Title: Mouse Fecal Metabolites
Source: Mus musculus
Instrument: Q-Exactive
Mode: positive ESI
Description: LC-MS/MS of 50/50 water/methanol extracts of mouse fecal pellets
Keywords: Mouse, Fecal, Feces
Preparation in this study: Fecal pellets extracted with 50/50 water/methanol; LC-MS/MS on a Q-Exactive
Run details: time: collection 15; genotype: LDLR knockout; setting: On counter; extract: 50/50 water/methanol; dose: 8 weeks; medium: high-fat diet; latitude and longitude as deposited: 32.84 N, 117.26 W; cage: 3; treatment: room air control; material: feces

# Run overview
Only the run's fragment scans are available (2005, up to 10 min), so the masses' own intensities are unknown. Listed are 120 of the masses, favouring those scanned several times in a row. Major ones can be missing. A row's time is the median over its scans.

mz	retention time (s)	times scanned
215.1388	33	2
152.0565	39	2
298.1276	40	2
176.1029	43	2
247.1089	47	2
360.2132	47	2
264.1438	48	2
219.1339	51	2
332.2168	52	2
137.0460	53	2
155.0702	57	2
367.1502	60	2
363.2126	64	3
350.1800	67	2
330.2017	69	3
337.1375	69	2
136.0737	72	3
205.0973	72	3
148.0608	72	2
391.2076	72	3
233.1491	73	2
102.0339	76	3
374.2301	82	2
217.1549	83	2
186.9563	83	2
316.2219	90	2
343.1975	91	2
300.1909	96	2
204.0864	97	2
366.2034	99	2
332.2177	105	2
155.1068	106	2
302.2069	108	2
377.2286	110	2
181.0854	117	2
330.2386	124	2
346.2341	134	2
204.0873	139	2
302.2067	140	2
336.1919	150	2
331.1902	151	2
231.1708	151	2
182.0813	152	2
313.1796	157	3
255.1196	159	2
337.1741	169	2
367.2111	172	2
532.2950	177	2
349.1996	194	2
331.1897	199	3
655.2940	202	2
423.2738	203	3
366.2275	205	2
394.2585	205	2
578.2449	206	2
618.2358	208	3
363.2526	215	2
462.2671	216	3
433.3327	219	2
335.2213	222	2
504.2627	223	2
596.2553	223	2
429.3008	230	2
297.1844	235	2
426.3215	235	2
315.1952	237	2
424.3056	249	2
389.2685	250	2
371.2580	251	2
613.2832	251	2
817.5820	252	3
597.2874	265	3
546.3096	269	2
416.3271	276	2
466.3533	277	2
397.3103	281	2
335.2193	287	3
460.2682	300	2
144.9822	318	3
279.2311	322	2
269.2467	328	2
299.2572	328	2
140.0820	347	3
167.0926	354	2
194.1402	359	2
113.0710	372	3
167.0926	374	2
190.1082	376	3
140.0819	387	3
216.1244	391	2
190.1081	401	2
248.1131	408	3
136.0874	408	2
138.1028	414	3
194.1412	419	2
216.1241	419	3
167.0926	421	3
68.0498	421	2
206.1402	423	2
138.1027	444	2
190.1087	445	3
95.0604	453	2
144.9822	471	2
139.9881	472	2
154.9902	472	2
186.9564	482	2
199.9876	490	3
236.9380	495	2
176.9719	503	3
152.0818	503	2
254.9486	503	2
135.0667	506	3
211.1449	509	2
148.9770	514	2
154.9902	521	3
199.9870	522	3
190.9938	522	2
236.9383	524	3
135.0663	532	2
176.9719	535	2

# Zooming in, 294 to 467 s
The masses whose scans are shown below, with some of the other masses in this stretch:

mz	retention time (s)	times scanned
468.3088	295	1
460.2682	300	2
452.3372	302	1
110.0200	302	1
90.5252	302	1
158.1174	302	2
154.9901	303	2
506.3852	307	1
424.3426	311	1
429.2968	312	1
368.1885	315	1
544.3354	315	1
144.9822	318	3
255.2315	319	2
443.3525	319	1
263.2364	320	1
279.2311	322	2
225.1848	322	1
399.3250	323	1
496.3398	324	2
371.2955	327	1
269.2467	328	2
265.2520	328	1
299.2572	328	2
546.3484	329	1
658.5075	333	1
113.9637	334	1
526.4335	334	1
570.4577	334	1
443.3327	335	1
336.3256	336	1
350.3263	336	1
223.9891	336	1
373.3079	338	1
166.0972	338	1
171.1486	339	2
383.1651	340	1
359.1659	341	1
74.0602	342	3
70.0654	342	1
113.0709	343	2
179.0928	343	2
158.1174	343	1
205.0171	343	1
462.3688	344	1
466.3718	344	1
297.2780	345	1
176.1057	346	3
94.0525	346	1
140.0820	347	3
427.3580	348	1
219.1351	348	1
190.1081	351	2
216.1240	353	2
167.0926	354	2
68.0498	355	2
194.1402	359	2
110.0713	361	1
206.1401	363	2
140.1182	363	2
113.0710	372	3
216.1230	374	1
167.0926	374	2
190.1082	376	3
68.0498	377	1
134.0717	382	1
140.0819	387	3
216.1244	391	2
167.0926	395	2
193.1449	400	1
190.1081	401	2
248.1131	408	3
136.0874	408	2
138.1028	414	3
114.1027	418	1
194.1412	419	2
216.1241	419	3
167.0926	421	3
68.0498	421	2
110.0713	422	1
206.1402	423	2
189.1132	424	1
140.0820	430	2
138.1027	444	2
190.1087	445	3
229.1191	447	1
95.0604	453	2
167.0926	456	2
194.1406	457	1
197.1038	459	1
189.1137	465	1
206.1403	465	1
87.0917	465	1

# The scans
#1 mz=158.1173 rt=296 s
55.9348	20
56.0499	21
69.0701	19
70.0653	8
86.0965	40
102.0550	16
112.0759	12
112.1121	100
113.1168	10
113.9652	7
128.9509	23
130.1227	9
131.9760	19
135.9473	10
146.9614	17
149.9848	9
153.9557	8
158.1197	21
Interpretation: C8H16NO2+; most likely C8H15NO2 as [M+H]+. No structure assigned.
Annotated peaks:
  m/z 56.0499 C3H6N+
  m/z 69.0701 C5H9+ (loss of C3H7NO2)
  m/z 70.0653 C4H8N+ (loss of C4H8O2)
  m/z 86.0965 C5H12N+ (loss of C3H4O2)
  m/z 102.0550 C4H8NO2+ (loss of C4H8)
  m/z 112.0759 C6H10NO+ (loss of C2H6O)
  m/z 112.1121 C7H14N+ (loss of CH2O2)
  m/z 130.1227 C7H16NO+ (loss of CO)

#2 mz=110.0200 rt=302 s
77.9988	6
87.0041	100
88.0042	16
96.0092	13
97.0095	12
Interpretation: Likely inorganic or metal-containing ion. This scan alone may not settle the call.

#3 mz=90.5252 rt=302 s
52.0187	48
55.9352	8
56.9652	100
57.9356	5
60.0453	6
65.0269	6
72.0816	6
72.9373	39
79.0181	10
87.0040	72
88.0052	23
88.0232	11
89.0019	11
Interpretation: No confident match or formula.

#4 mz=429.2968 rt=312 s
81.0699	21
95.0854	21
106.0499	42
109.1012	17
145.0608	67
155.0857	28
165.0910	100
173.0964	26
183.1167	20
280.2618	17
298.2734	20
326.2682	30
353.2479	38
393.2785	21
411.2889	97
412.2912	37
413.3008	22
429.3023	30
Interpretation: Composition C25H42NaO4+; not identified further. This ion alone may not settle the call.
Annotated peaks:
  m/z 81.0699 C6H9+
  m/z 95.0854 C7H11+
  m/z 109.1012 C8H13+
  m/z 155.0857 C12H11+
  m/z 165.0910 C10H13O2+
  m/z 173.0964 C12H13O+
  m/z 183.1167 C14H15+
  m/z 411.2889 C25H40NaO3+ (loss of H2O)
  m/z 429.3023 C25H42NaO4+ precursor

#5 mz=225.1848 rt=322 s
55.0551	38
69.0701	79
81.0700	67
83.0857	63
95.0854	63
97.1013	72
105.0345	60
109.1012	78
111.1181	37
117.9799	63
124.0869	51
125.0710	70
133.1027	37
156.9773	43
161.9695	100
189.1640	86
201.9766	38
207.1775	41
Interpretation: Composition C14H25O2+; not identified further.

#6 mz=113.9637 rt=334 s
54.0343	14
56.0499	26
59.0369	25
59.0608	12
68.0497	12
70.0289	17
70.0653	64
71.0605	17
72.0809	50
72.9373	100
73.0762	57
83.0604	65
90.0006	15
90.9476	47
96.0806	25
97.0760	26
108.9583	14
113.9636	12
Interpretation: Probably not a sample metabolite as such: iron adduct ion, FeC2H4NO+. This scan alone may not settle the call.

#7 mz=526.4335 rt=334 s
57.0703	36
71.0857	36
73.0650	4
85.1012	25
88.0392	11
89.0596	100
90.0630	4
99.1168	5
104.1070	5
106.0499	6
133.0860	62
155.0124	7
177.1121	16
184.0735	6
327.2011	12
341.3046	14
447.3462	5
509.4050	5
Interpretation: [M+NH4]+ of C27H56O8; a weak lead is CCCCCCCCCCCCCOCCOCCOCCOCCOCCOCCOCCO or something close to it.
Annotated peaks:
  m/z 57.0703 C4H9+
  m/z 71.0857 C5H11+
  m/z 73.0650 C4H9O+
  m/z 85.1012 C6H13+
  m/z 99.1168 C7H15+
  m/z 327.2011 C14H31O8+
  m/z 509.4050 C27H57O8+ (loss of NH3)

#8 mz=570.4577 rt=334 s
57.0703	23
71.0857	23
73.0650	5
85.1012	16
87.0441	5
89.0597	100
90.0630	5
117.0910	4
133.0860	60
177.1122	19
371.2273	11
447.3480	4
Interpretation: [M+NH4]+ of C29H60O9; a weak lead is CCCCCCCCCCCCCOCCOCCOCCOCCOCCOCCOCCOCCO or something close to it.
Annotated peaks:
  m/z 57.0703 C4H9+
  m/z 71.0857 C5H11+
  m/z 73.0650 C4H9O+
  m/z 85.1012 C6H13+
  m/z 87.0441 C4H7O2+
  m/z 89.0597 C4H9O2+
  m/z 117.0910 C6H13O2+
  m/z 133.0860 C6H13O3+
  m/z 177.1122 C8H17O4+
  m/z 371.2273 C16H35O9+
Ranked candidates for C29H60O9 [M+NH4]+:
  CCCCCCCCCCCCCOCCOCCOCCOCCOCCOCCOCCOCCO: 41%
  CC(C)CCCCCCCCCCOCCOCCOCCOCCOCCOCCOCCOCCO: 10%
  something else: 49%

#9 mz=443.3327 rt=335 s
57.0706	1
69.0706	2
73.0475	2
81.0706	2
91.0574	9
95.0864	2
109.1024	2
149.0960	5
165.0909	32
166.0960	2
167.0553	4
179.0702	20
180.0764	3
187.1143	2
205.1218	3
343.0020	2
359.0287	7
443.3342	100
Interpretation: Tentative composition C23H48NaO6+. This ion alone may not settle the call.
Annotated peaks:
  m/z 57.0706 C4H9+
  m/z 69.0706 C5H9+
  m/z 81.0706 C6H9+
  m/z 95.0864 C7H11+
  m/z 149.0960 C10H13O+
  m/z 165.0909 C10H13O2+
  m/z 167.0553 C5H11O6+
  m/z 443.3342 C23H48NaO6+ precursor

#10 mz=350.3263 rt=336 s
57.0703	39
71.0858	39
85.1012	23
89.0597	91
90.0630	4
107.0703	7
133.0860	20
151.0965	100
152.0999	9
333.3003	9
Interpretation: [M+NH4]+ of C19H40O4; a weak lead is 2-[2-(2-tridecoxyethoxy)ethoxy]ethanol, CCCCCCCCCCCCCOCCOCCOCCO or something close to it. Class: Organooxygen compounds.
Annotated peaks:
  m/z 57.0703 C4H9+
  m/z 71.0858 C5H11+
  m/z 85.1012 C6H13+
  m/z 107.0703 C4H11O3+
  m/z 151.0965 C6H15O4+
  m/z 333.3003 C19H41O4+ (loss of NH3)

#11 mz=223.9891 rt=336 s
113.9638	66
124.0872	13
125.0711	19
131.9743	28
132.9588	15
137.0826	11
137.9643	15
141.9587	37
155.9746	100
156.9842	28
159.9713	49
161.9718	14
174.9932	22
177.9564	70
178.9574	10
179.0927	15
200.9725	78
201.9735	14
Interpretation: Likely inorganic or metal-containing ion.

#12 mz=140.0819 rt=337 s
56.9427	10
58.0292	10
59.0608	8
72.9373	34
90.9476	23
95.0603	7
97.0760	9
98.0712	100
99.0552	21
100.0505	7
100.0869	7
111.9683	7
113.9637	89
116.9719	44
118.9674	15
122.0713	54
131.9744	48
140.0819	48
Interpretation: C6H10N3O+; most likely C6H9N3O as [M+H]+. No structure assigned. Some main peaks are unassigned, so the spectrum may be mixed.

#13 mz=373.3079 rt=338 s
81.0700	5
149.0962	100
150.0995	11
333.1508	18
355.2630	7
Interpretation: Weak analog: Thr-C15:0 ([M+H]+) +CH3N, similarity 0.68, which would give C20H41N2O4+.

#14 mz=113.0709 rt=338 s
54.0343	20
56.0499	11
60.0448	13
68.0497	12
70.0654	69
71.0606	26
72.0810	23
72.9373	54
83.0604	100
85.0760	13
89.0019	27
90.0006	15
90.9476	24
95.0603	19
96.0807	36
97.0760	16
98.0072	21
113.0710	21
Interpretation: C5H9N2O+; most likely C5H8N2O as [M+H]+. No structure assigned.
Annotated peaks:
  m/z 54.0343 C3H4N+ (loss of C2H5NO)
  m/z 56.0499 C3H6N+ (loss of C2H3NO)
  m/z 60.0448 C2H6NO+ (loss of C3H3N)
  m/z 68.0497 C4H6N+ (loss of CH3NO)
  m/z 70.0654 C4H8N+ (loss of HNCO)
  m/z 71.0606 C3H7N2+ (loss of C2H2O)
  m/z 83.0604 C4H7N2+ (loss of CH2O)
  m/z 85.0760 C4H9N2+ (loss of CO)
  m/z 95.0603 C5H7N2+ (loss of H2O)
  m/z 113.0710 C5H9N2O+ precursor

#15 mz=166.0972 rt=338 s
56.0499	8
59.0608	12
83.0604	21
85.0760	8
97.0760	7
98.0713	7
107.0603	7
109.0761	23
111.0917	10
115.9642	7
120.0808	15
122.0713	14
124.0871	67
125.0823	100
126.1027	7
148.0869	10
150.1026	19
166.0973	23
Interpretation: C8H12N3O+; most likely C8H11N3O as [M+H]+. No structure assigned. This scan alone may not settle the call.
Annotated peaks:
  m/z 56.0499 C3H6N+
  m/z 59.0608 C2H7N2+
  m/z 83.0604 C4H7N2+ (loss of C4H5NO)
  m/z 85.0760 C4H9N2+ (loss of C4H3NO)
  m/z 97.0760 C5H9N2+ (loss of C3H3NO)
  m/z 98.0713 C4H8N3+ (loss of C4H4O)
  m/z 107.0603 C6H7N2+ (loss of C2H5NO)
  m/z 109.0761 C6H9N2+ (loss of C2H3NO)
  m/z 111.0917 C6H11N2+ (loss of C2HNO)
  m/z 122.0713 C6H8N3+ (loss of C2H4O)
  m/z 124.0871 C6H10N3+ (loss of C2H2O)
  m/z 148.0869 C8H10N3+ (loss of H2O)
  m/z 166.0973 C8H12N3O+ precursor
Ranked candidates for C8H11N3O [M+H]+:
  N-(2,5-dimethylpyrimidin-4-yl)acetamide, CC(=O)Nc1nc(C)ncc1C (in silico): 8%
  CC(=O)Nc1cnc(C)nc1C (in silico): 4%
  CC(=O)Nc1nc(C)cnc1C (in silico): 3%
  something else: 85%

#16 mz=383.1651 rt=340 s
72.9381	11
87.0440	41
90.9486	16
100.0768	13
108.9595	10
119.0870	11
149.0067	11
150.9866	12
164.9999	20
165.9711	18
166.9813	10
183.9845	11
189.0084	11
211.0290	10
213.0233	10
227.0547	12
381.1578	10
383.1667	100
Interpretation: Probably not a sample metabolite as such: iron adduct ion, FeC14H35N2O4S+.

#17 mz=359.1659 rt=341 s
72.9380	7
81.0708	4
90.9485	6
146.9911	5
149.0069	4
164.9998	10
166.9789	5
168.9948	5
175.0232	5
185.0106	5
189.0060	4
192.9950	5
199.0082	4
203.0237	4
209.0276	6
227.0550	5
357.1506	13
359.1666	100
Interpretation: Probably not a sample metabolite as such: iron adduct ion, FeC17H34NOCl+. This scan alone may not settle the call.

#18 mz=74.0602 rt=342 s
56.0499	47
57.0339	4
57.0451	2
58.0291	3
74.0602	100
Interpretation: C3H8NO+; most likely C3H7NO as [M+H]+. No structure assigned.
Annotated peaks:
  m/z 56.0499 C3H6N+ (loss of H2O)
  m/z 57.0339 C3H5O+ (loss of NH3)
  m/z 58.0291 C2H4NO+ (loss of CH4)
  m/z 74.0602 C3H8NO+ precursor
Ranked candidates for C3H7NO [M+H]+:
  Aminoacetone, CC(=O)CN: 42%
  Acetone oxime, CC(C)=NO: 6%
  N-Methylacetamide, CNC(C)=O: 3%
  3-Aminopropanal, NCCC=O: 3%
  something else: 46%

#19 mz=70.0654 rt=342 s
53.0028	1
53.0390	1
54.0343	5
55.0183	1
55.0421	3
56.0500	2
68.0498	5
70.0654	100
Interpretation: C4H8N+; most likely C4H7N as [M+H]+. No structure assigned.
Annotated peaks:
  m/z 53.0390 C4H5+ (loss of NH3)
  m/z 54.0343 C3H4N+ (loss of CH4)
  m/z 56.0500 C3H6N+ (loss of CH2)
  m/z 70.0654 C4H8N+ precursor
Ranked candidates for C4H7N [M+H]+:
  1-Pyrroline, C1=NCCC1: 15%
  2-methylcyclopropan-1-imine, CC1CC1=N: 4%
  something else: 81%

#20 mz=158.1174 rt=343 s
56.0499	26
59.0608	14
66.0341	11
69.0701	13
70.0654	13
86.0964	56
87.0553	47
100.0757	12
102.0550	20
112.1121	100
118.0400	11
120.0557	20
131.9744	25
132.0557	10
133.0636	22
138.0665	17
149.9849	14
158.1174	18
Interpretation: C8H16NO2+; most likely C8H15NO2 as [M+H]+. No structure assigned.
Annotated peaks:
  m/z 56.0499 C3H6N+
  m/z 66.0341 C4H4N+
  m/z 69.0701 C5H9+ (loss of C3H7NO2)
  m/z 70.0654 C4H8N+ (loss of C4H8O2)
  m/z 86.0964 C5H12N+ (loss of C3H4O2)
  m/z 100.0757 C5H10NO+ (loss of C3H6O)
  m/z 102.0550 C4H8NO2+ (loss of C4H8)
  m/z 112.1121 C7H14N+ (loss of CH2O2)
  m/z 158.1174 C8H16NO2+ precursor
Ranked candidates for C8H15NO2 [M+H]+:
  2-methyl-4-(2-methylpropyl)-1,3-oxazolidin-5-one, CC(C)CC1NC(C)OC1=O: 19%
  something else: 81%

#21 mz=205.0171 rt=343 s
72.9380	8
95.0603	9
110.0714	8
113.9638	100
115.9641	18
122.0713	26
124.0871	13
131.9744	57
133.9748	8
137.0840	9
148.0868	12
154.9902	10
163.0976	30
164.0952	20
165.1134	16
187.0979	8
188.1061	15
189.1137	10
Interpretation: Probably not a sample metabolite as such: iron adduct ion, FeC7H9N4+. This scan alone may not settle the call.

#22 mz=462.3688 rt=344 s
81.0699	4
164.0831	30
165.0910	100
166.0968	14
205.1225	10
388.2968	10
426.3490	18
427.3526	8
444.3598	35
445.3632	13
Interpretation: Tentative composition C29H49O4+. The selected precursor is its M+1 isotope peak.

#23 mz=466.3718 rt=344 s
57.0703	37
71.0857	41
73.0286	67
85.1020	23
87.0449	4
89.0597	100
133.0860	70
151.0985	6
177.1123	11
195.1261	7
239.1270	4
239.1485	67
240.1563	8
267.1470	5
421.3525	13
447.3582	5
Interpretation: C24H52NO7+; most likely C24H48O7 as [M+NH4]+. No structure assigned. This scan alone may not settle the call.
Annotated peaks:
  m/z 57.0703 C4H9+
  m/z 71.0857 C5H11+
  m/z 73.0286 C3H5O2+
  m/z 85.1020 C6H13+
  m/z 87.0449 C4H7O2+
  m/z 239.1270 C13H19O4+
  m/z 239.1485 C10H23O6+
  m/z 421.3525 C23H49O6+ (loss of CH3NO)
Ranked candidates for C24H48O7 [M+NH4]+:
  CCCCCCCCCCCCCC(=O)OCCOCCOCCOCCOCCO: 6%
  CCCCCCCCCCCCCOCCOCCOCCOCCOCCOC=O (in silico): 5%
  CCCCCCCCCCCCOCCOCCOCCOCCOCCOC(C)=O: 3%
  something else: 86%

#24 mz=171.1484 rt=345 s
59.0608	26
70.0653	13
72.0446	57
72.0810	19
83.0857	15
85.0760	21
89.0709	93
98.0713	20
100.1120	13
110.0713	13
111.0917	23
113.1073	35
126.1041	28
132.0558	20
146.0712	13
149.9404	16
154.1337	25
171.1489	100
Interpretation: C9H19N2O+; most likely C9H18N2O as [M+H]+. No structure assigned. This scan alone may not settle the call.
Annotated peaks:
  m/z 59.0608 C2H7N2+
  m/z 70.0653 C4H8N+
  m/z 72.0446 C3H6NO+ (loss of C6H13N)
  m/z 72.0810 C4H10N+ (loss of C5H9NO)
  m/z 83.0857 C6H11+ (loss of C3H8N2O)
  m/z 85.0760 C4H9N2+ (loss of C5H10O)
  m/z 89.0709 C3H9N2O+ (loss of C6H10)
  m/z 100.1120 C6H14N+ (loss of C3H5NO)
  m/z 111.0917 C6H11N2+ (loss of C3H8O)
  m/z 113.1073 C6H13N2+ (loss of C3H6O)
  m/z 171.1489 C9H19N2O+ precursor

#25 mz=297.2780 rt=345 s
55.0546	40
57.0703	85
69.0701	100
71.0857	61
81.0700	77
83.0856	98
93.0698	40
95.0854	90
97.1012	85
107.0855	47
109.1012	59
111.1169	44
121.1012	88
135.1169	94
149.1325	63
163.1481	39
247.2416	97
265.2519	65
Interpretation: Tentatively the lipid FA 18:1 methyl ester (C19H36O2, [M+H]+).
Annotated peaks:
  m/z 55.0546 C4H7+
  m/z 57.0703 C4H9+
  m/z 69.0701 C5H9+
  m/z 71.0857 C5H11+
  m/z 81.0700 C6H9+
  m/z 83.0856 C6H11+
  m/z 93.0698 C7H9+
  m/z 95.0854 C7H11+
  m/z 97.1012 C7H13+
  m/z 107.0855 C8H11+
  m/z 109.1012 C8H13+
  m/z 111.1169 C8H15+
  m/z 121.1012 C9H13+
  m/z 135.1169 C10H15+
  m/z 149.1325 C11H17+
  m/z 163.1481 C12H19+
  m/z 247.2416 C18H31+
  m/z 265.2519 C18H33O+ (loss of CH4O)

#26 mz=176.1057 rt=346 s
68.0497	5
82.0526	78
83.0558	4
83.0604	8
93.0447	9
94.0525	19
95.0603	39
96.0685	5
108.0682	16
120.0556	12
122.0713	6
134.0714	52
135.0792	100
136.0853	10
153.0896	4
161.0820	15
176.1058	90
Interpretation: Tentative composition C11H14NO+. The call may need more than this one scan.

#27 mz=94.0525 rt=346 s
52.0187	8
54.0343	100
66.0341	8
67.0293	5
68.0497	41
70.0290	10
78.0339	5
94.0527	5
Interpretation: Low-mass fragments fit 78.0339 C5H4N+, 67.0293 C3H3N2+, 66.0341 C4H4N+, 54.0343 C3H4N+, 52.0187 C3H2N+.

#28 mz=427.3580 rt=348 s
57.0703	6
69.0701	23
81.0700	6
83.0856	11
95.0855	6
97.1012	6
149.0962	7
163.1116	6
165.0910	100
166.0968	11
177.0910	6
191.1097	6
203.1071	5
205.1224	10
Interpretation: C29H47O2+; most likely C29H46O2 as [M+H]+. No structure assigned.
Annotated peaks:
  m/z 57.0703 C4H9+
  m/z 69.0701 C5H9+
  m/z 81.0700 C6H9+
  m/z 83.0856 C6H11+
  m/z 95.0855 C7H11+
  m/z 97.1012 C7H13+
  m/z 149.0962 C10H13O+
  m/z 163.1116 C11H15O+
  m/z 165.0910 C10H13O2+
  m/z 177.0910 C11H13O2+
  m/z 203.1071 C13H15O2+
  m/z 205.1224 C13H17O2+
Ranked candidates for C29H46O2 [M+H]+:
  CC(C)=CCCC(C)=CCCC(C)CCCC1(C)CCc2c(C)c(O)c(C)c(C)c2O1: 49%
  something else: 51%

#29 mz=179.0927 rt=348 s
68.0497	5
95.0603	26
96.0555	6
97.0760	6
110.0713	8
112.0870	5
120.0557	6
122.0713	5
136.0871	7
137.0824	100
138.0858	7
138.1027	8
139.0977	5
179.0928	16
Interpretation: C8H11N4O+; most likely C8H10N4O as [M+H]+. No structure assigned.
Annotated peaks:
  m/z 68.0497 C4H6N+
  m/z 95.0603 C5H7N2+ (loss of C3H4N2O)
  m/z 96.0555 C4H6N3+ (loss of C4H5NO)
  m/z 97.0760 C5H9N2+ (loss of C3H2N2O)
  m/z 110.0713 C5H8N3+ (loss of C3H3NO)
  m/z 112.0870 C5H10N3+ (loss of C3HNO)
  m/z 120.0557 C6H6N3+ (loss of C2H5NO)
  m/z 122.0713 C6H8N3+ (loss of C2H3NO)
  m/z 136.0871 C7H10N3+ (loss of HNCO)
  m/z 137.0824 C6H9N4+ (loss of C2H2O)
  m/z 179.0928 C8H11N4O+ precursor

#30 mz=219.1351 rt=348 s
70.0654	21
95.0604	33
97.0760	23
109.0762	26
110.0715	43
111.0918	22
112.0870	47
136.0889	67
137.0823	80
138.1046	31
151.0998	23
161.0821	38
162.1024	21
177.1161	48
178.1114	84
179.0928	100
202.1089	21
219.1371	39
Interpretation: Composition C10H15N6+; not identified further.

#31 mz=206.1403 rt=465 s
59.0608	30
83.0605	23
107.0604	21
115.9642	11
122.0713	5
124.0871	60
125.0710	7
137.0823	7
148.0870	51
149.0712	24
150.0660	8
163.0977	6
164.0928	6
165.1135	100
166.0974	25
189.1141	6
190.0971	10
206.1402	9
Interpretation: Composition C10H16N5+; not identified further.
Annotated peaks:
  m/z 59.0608 C2H7N2+
  m/z 83.0605 C4H7N2+
  m/z 107.0604 C6H7N2+ (loss of C4H9N3)
  m/z 122.0713 C6H8N3+ (loss of C4H8N2)
  m/z 124.0871 C6H10N3+ (loss of C4H6N2)
  m/z 137.0823 C6H9N4+ (loss of C4H7N)
  m/z 148.0870 C8H10N3+ (loss of C2H6N2)
  m/z 163.0977 C8H11N4+ (loss of C2H5N)
  m/z 164.0928 C7H10N5+ (loss of C3H6)
  m/z 165.1135 C8H13N4+ (loss of C2H3N)
  m/z 189.1141 C10H13N4+ (loss of NH3)
  m/z 206.1402 C10H16N5+ precursor

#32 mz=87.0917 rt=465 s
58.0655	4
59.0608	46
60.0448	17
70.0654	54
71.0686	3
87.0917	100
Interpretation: C4H11N2+; most likely C4H10N2 as [M+H]+. No structure assigned.
Annotated peaks:
  m/z 58.0655 C3H8N+ (loss of CH3N)
  m/z 59.0608 C2H7N2+ (loss of C2H4)
  m/z 70.0654 C4H8N+ (loss of NH3)
  m/z 87.0917 C4H11N2+ precursor
Ranked candidates for C4H10N2 [M+H]+:
  Piperazine, C1CNCCN1: 40%
  2-methylazetidin-2-amine, CC1(N)CCN1: 5%
  pyrrolidin-3-amine, NC1CCNC1: 4%
  something else: 51%

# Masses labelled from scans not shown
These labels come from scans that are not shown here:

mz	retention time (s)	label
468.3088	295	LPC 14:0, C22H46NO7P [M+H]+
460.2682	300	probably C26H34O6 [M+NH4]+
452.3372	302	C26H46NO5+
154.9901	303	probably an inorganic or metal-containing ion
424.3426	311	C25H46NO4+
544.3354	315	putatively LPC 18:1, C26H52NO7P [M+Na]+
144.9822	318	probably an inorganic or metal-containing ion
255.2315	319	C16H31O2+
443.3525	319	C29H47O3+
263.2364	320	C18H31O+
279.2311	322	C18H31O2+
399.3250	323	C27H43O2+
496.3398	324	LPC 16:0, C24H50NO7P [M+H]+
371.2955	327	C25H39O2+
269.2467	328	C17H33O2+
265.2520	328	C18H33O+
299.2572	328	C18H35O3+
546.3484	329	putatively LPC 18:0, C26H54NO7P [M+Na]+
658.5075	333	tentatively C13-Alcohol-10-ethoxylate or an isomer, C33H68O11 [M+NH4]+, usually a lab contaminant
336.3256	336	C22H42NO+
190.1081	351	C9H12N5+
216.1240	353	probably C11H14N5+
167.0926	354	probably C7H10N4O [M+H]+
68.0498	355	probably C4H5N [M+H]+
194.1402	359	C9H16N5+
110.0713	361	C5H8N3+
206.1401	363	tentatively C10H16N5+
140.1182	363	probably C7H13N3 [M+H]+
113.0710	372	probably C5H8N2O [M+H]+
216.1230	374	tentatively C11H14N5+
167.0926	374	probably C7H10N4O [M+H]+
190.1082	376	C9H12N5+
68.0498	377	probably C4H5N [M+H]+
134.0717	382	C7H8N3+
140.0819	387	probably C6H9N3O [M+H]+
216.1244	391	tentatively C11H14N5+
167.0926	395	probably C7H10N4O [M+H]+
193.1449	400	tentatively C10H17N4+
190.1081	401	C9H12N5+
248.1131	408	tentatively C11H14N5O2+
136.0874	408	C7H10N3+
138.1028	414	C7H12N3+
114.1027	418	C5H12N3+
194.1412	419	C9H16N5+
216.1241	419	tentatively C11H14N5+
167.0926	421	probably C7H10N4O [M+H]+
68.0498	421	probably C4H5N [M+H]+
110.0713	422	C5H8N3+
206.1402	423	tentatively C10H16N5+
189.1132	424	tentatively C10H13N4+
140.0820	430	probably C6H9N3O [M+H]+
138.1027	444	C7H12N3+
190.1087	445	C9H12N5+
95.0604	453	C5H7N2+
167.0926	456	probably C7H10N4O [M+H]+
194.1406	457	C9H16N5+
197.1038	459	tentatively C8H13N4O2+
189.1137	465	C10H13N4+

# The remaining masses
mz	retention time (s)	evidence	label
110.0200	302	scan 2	probably an inorganic or metal-containing ion
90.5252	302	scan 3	unknown
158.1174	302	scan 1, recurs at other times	probably C8H15NO2 [M+H]+ (perhaps background, or a peak's tail)
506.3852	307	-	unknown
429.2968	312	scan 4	probably C25H42NaO4+
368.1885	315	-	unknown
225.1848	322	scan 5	probably C14H25O2+
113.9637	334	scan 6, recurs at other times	probably an iron adduct ion (perhaps background, or a peak's tail)
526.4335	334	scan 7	tentatively CCCCCCCCCCCCCOCCOCCOCCOCCOCCOCCOCCO or an isomer, C27H56O8 [M+NH4]+, usually a lab contaminant
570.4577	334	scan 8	tentatively CCCCCCCCCCCCCOCCOCCOCCOCCOCCOCCOCCOCCO or an isomer, C29H60O9 [M+NH4]+, usually a lab contaminant
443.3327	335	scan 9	tentatively C23H48NaO6+
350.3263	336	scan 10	tentatively 2-[2-(2-tridecoxyethoxy)ethoxy]ethanol or an isomer, C19H40O4 [M+NH4]+, usually a lab contaminant
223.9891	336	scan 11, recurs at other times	probably an inorganic or metal-containing ion (perhaps background, or a peak's tail)
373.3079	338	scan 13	unknown
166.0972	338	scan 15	probably C8H11N3O [M+H]+
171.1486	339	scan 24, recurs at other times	probably C9H18N2O [M+H]+ (perhaps background, or a peak's tail)
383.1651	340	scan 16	probably an iron adduct ion
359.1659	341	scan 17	probably an iron adduct ion
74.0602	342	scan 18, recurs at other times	probably C3H7NO [M+H]+ (perhaps background, or a peak's tail)
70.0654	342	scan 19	probably C4H7N [M+H]+
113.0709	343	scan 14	probably C5H8N2O [M+H]+
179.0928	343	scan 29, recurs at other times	probably C8H10N4O [M+H]+ (perhaps background, or a peak's tail)
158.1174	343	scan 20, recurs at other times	probably C8H15NO2 [M+H]+ (perhaps background, or a peak's tail)
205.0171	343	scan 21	probably an iron adduct ion
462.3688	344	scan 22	perhaps an isotope peak of C29H49O4+
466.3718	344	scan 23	probably C24H48O7 [M+NH4]+
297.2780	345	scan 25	tentatively FA 18:1 methyl ester, C19H36O2 [M+H]+
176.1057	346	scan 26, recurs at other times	tentatively C11H14NO+ (perhaps background, or a peak's tail)
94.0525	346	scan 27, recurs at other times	unknown (perhaps background, or a peak's tail)
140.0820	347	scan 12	probably C6H9N3O [M+H]+ (the spectrum may be mixed)
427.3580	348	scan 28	probably C29H46O2 [M+H]+
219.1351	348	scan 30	probably C10H15N6+
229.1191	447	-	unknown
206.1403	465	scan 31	C10H16N5+
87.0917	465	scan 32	probably C4H10N2 [M+H]+